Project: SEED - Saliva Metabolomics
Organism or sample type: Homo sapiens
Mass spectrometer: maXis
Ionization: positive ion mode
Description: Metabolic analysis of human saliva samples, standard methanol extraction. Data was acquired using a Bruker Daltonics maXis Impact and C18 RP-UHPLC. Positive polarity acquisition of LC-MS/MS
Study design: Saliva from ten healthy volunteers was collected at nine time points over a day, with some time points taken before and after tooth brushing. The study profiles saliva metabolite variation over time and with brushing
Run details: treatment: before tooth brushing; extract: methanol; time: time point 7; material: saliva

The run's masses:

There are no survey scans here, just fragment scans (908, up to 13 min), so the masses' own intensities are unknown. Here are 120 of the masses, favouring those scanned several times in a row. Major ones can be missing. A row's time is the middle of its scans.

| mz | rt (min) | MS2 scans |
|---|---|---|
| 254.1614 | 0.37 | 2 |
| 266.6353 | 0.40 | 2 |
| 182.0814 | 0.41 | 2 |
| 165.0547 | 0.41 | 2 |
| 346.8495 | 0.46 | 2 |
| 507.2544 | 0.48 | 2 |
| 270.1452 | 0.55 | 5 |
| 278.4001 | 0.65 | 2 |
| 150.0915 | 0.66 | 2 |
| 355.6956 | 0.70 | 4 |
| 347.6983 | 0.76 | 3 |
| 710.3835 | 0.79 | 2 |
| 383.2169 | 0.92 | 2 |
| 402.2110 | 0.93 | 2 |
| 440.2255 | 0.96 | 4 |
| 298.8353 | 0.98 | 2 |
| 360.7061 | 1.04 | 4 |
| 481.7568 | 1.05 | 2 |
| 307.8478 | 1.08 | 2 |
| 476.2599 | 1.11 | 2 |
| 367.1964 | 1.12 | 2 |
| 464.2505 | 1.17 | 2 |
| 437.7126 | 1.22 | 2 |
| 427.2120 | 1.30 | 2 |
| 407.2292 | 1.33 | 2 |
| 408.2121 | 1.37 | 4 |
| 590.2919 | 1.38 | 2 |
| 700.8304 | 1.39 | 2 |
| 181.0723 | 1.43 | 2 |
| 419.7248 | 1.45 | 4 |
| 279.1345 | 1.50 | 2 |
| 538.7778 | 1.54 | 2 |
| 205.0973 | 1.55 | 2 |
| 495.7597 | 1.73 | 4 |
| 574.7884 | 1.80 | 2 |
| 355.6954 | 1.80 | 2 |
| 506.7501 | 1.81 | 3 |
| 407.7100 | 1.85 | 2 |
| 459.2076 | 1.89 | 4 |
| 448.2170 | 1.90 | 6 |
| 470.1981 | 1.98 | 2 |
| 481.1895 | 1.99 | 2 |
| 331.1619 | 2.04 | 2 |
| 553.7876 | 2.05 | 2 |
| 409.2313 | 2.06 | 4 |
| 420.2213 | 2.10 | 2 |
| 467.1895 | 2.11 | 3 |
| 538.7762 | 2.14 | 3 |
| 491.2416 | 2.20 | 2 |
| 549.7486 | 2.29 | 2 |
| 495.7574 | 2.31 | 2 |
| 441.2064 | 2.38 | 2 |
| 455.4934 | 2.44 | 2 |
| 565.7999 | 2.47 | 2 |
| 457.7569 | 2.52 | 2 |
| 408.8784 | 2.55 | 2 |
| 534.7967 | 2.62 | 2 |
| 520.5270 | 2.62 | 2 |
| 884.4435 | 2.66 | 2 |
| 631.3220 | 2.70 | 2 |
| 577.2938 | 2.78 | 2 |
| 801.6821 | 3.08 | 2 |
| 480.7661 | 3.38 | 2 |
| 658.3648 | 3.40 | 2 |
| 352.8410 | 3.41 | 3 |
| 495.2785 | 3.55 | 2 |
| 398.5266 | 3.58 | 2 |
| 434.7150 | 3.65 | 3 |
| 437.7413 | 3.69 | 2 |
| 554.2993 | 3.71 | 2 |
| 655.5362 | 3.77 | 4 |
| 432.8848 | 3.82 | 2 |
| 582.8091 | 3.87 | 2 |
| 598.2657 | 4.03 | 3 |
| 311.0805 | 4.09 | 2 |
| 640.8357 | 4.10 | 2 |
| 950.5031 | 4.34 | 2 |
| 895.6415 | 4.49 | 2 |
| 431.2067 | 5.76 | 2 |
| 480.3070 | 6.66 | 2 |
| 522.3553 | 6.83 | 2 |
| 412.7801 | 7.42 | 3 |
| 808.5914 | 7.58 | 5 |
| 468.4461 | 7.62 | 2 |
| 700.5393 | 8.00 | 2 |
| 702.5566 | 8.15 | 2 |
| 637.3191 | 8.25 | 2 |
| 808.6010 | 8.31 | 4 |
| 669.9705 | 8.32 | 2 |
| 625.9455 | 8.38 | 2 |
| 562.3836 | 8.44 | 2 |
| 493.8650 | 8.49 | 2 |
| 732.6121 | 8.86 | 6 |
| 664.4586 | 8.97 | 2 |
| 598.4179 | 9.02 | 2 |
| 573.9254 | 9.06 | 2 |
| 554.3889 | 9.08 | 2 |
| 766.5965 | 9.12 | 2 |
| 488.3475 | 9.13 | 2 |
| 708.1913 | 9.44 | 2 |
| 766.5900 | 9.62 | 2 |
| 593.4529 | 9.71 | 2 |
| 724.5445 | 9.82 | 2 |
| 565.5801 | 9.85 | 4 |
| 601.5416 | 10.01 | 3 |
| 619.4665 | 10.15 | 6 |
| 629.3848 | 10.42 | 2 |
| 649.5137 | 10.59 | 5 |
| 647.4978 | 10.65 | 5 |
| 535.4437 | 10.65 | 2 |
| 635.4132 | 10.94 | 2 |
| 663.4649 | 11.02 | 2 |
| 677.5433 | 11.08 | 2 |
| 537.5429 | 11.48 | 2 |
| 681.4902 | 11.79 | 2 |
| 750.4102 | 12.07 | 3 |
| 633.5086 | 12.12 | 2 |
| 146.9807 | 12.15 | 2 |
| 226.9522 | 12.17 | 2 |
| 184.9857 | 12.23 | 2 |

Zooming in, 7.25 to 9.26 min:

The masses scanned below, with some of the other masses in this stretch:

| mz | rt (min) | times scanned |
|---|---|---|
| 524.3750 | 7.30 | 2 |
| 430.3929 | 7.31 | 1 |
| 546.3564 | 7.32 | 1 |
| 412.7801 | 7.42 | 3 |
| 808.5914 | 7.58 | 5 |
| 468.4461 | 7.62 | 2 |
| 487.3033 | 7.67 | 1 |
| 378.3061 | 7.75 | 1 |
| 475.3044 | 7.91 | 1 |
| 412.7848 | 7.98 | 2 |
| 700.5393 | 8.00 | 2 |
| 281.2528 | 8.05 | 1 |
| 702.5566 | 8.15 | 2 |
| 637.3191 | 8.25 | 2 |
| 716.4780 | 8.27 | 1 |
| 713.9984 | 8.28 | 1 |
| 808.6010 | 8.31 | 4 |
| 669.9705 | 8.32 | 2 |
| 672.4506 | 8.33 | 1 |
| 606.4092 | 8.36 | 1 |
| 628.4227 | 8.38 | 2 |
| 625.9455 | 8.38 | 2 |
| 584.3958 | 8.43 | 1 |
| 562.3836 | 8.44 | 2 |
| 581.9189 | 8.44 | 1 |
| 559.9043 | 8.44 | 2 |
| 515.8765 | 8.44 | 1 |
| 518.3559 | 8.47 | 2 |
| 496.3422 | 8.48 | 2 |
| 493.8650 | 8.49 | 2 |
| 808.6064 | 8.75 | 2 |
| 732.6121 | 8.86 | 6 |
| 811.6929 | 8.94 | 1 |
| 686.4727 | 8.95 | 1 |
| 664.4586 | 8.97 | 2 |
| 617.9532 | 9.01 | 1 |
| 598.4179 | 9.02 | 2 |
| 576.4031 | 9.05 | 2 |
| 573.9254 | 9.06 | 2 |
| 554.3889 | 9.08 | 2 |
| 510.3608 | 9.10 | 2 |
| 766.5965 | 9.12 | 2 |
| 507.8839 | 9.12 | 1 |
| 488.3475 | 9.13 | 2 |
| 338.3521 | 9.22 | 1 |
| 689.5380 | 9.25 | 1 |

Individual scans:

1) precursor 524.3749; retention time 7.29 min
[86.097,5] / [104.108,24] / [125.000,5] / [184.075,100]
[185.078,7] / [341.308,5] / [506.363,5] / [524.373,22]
C26H54NO7P, seen as [M+H]+: LPC 18:0.
Fragment ions: 86.097 = C5H12N+ | 104.108 = C5H14NO+ | 125.000 = C2H6O4P+ | 506.363 = C26H53NO6P+ (loss of H2O) | 524.373 = precursor

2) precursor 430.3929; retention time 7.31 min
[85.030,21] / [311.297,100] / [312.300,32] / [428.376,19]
Tentative composition C25H52NO4+. (p = 0.69).
Chance of each structure for C25H52NO4 [M]+: bis(2-hydroxyethyl)-methyl-(2-octadecanoyloxyethyl)azanium, CCCCCCCCCCCCCCCCCC(=O)OCC[N+](C)(CCO)CCO: 0.21 | not listed: 0.79
Fragment ions: 311.297 = C20H39O2+ (loss of C5H13NO2)

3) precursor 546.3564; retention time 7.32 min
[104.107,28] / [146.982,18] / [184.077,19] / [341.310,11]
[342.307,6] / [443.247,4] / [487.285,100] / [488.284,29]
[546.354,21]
Appears at about the same time as scan 1, and together they fit one molecule, C26H54NO7P, as [M+H]+ there and [M+Na]+ here. A weak lead: LPC 18:0, C26H54NO7P, [M+Na]+. (p = 0.54).
Fragment ions: 104.107 = C5H14NO+ | 146.982 = C2H5NaO4P+ | 184.077 = C12H10NO+ | 546.354 = precursor

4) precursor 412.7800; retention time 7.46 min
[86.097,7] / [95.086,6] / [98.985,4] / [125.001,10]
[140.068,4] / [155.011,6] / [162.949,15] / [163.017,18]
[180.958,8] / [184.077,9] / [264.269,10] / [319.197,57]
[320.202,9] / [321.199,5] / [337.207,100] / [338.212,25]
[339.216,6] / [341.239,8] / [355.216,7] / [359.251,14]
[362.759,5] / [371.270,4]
Low-mass fragments fit 95.086 C7H11+, 86.097 C5H12N+. Formula: undetermined. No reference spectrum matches.

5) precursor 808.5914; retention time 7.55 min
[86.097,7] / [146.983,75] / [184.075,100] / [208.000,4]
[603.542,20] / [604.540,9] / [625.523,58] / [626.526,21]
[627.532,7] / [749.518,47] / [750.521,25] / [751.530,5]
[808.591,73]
Precursor loses C3H9N to 749.518. Low-mass fragments fit 86.097 C5H12N+. Formula: undetermined. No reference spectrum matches. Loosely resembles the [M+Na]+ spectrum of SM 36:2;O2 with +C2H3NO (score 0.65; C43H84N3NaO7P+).

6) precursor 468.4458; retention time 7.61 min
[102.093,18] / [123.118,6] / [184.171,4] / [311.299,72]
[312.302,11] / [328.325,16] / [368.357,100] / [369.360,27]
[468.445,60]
Tentative composition C29H58NO3+. Much of the strong signal is not assigned to this ion.

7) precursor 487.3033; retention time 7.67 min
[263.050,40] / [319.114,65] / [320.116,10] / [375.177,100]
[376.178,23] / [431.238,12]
Precursor loses C4H8 to 431.238. Tentative formulas, best first: C27H44NaO6+ 0.10. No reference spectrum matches.

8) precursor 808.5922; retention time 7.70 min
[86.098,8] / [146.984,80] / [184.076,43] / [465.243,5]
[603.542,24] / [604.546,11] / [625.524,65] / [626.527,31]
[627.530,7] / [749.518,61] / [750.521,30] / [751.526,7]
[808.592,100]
Precursor loses C3H9N to 749.518. Low-mass fragments fit 86.098 C5H12N+. Formula: undetermined. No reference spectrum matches. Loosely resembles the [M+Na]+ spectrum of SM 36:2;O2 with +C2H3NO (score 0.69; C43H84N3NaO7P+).

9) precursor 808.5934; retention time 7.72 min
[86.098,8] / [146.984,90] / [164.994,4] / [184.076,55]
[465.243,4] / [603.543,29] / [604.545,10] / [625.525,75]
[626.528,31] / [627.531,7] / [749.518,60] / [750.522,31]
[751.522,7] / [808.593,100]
Precursor loses C3H9N to 749.518. Formula: undetermined. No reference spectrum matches. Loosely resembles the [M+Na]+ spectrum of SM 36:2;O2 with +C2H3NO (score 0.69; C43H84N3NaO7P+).

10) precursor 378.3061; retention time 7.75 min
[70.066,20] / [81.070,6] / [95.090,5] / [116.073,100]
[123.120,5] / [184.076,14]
Low-mass fragments fit 81.070 C6H9+, 70.066 C4H8N+. Often a marker: 70.066 (proline immonium); isomers are possible. Formula: undetermined. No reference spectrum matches.

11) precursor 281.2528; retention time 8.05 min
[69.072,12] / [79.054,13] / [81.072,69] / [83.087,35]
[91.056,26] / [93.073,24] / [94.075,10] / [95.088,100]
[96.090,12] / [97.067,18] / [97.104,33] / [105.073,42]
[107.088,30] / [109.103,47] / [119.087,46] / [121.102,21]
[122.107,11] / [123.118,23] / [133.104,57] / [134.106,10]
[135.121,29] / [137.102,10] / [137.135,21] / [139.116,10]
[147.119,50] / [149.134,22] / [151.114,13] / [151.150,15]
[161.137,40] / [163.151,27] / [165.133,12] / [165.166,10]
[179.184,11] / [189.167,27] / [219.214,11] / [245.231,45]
Precursor loses 2 H2O to 245.231. Low-mass fragments fit 79.054 C6H7+. Formula: undetermined. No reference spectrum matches.

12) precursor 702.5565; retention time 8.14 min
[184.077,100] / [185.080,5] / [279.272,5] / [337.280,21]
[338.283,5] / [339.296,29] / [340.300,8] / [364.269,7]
A weak lead: SM 34:2;O2, C39H77N2O6P, [M+H]+. What was isolated is the M+1 isotope of that ion. (p = 0.57)

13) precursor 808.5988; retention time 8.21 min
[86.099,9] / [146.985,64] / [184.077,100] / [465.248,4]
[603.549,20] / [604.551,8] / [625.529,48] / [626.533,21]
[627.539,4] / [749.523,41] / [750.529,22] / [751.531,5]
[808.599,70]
Precursor loses C3H9N to 749.523. Formula: undetermined. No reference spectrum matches. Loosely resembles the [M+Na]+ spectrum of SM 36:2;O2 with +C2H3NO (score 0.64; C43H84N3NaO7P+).

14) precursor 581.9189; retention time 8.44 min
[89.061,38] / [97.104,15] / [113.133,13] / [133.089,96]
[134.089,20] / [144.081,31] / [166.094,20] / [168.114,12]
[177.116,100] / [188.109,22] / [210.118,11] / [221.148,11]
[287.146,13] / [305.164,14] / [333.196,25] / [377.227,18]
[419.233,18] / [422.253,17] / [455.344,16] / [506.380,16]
Low-mass fragments fit 144.081 C10H10N+, 113.133 C8H17+, 89.061 C4H9O2+. Often a marker: 89.061 (polyethylene glycol unit); isomers are possible. Formula: undetermined. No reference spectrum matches.

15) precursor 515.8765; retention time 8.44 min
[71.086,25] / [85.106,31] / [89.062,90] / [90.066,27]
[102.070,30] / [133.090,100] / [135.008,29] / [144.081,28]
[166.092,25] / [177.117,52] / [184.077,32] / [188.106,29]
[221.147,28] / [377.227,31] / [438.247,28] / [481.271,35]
Low-mass fragments fit 144.081 C10H10N+, 71.086 C5H11+. Formula: undetermined. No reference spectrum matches.

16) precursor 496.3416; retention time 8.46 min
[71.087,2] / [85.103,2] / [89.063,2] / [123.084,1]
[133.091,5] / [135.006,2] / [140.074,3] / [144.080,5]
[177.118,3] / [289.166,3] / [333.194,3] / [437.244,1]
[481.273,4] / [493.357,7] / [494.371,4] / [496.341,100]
Tentative composition C31H46NO4+. The call may need more than this one scan.

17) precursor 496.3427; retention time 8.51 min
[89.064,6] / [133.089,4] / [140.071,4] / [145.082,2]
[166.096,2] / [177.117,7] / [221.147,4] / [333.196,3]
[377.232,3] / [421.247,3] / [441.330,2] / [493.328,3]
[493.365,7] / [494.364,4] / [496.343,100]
Tentative composition C31H46NO4+. The call may need more than this one scan.

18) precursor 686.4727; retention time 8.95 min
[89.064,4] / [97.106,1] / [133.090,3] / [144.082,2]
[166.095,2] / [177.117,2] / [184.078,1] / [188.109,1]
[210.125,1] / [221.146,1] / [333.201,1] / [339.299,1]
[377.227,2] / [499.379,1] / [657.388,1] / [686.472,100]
Tentative composition C35H70NNaO8P+. A better scan would help confirm this.

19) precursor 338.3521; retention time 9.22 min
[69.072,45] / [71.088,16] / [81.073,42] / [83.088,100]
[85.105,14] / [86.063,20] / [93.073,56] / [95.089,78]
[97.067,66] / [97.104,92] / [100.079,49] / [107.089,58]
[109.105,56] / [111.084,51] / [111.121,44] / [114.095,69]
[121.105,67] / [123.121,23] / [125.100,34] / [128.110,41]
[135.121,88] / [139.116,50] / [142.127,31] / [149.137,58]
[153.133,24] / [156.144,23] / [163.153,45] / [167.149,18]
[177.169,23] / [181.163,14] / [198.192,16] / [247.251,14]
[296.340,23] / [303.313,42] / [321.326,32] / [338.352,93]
Precursor loses NH3 to 321.326, C2H2O to 296.340. Formula: undetermined. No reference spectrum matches.

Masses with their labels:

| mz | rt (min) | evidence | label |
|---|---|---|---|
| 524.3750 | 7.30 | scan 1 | putatively LPC 18:0, C26H54NO7P [M+H]+ |
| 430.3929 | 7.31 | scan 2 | tentatively C25H52NO4+ |
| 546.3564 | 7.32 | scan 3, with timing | probably [M+Na]+ of the molecule that gives 524.3750 (putatively LPC 18:0) |
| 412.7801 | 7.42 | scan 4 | unknown |
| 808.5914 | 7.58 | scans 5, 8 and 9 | unknown |
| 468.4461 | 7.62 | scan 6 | tentatively C29H58NO3+ (the spectrum may be mixed) |
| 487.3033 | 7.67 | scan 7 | unknown |
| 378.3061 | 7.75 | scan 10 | unknown |
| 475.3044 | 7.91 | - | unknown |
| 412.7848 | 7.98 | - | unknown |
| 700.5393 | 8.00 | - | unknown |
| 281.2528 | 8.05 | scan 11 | unknown |
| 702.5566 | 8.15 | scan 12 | perhaps an isotope peak of C39H78N2O6P+ |
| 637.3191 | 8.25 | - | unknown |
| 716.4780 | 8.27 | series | likely an ethoxylated polymer, one of a series 44.026 Da apart in neutral mass |
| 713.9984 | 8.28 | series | likely an ethoxylated polymer, one of a series 44.026 Da apart in neutral mass |
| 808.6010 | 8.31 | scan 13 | unknown |
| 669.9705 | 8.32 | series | likely an ethoxylated polymer, one of a series 44.026 Da apart in neutral mass |
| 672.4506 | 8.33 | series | likely an ethoxylated polymer, one of a series 44.026 Da apart in neutral mass |
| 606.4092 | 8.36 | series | likely an ethoxylated polymer, one of a series 44.026 Da apart in neutral mass |
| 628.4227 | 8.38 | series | likely an ethoxylated polymer, one of a series 44.026 Da apart in neutral mass |
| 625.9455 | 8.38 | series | likely an ethoxylated polymer, one of a series 44.026 Da apart in neutral mass |
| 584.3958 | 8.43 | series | likely an ethoxylated polymer, one of a series 44.026 Da apart in neutral mass |
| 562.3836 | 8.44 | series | likely an ethoxylated polymer, one of a series 44.026 Da apart in neutral mass |
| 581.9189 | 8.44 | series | likely an ethoxylated polymer, one of a series 44.026 Da apart in neutral mass |
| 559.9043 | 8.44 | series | likely an ethoxylated polymer, one of a series 44.026 Da apart in neutral mass |
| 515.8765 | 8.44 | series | likely an ethoxylated polymer, one of a series 44.026 Da apart in neutral mass |
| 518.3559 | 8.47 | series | likely an ethoxylated polymer, one of a series 44.026 Da apart in neutral mass |
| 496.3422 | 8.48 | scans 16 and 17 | tentatively C31H46NO4+ |
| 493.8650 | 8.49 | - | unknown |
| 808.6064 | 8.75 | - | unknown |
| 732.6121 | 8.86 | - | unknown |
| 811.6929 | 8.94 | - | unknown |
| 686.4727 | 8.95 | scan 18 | tentatively C35H70NNaO8P+, in a PEG-type series, so probably a contaminant |
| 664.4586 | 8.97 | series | likely an ethoxylated polymer, one of a series 44.026 Da apart in neutral mass |
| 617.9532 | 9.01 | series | likely an ethoxylated polymer, one of a series 44.026 Da apart in neutral mass |
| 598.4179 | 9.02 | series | likely an ethoxylated polymer, one of a series 44.026 Da apart in neutral mass |
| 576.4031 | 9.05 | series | likely an ethoxylated polymer, one of a series 44.026 Da apart in neutral mass |
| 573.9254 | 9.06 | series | likely an ethoxylated polymer, one of a series 44.026 Da apart in neutral mass |
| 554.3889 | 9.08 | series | likely an ethoxylated polymer, one of a series 44.026 Da apart in neutral mass |
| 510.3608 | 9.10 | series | likely an ethoxylated polymer, one of a series 44.026 Da apart in neutral mass |
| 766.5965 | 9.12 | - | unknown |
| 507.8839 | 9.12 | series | likely an ethoxylated polymer, one of a series 44.026 Da apart in neutral mass |
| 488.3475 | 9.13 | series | likely an ethoxylated polymer, one of a series 44.026 Da apart in neutral mass |
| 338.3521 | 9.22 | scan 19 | unknown |
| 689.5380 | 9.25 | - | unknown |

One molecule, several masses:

- At 7.30 min, 2 masses probably come from one molecule, putatively LPC 18:0 (C26H54NO7P): 524.3750 [M+H]+ and 546.3564 [M+Na]+.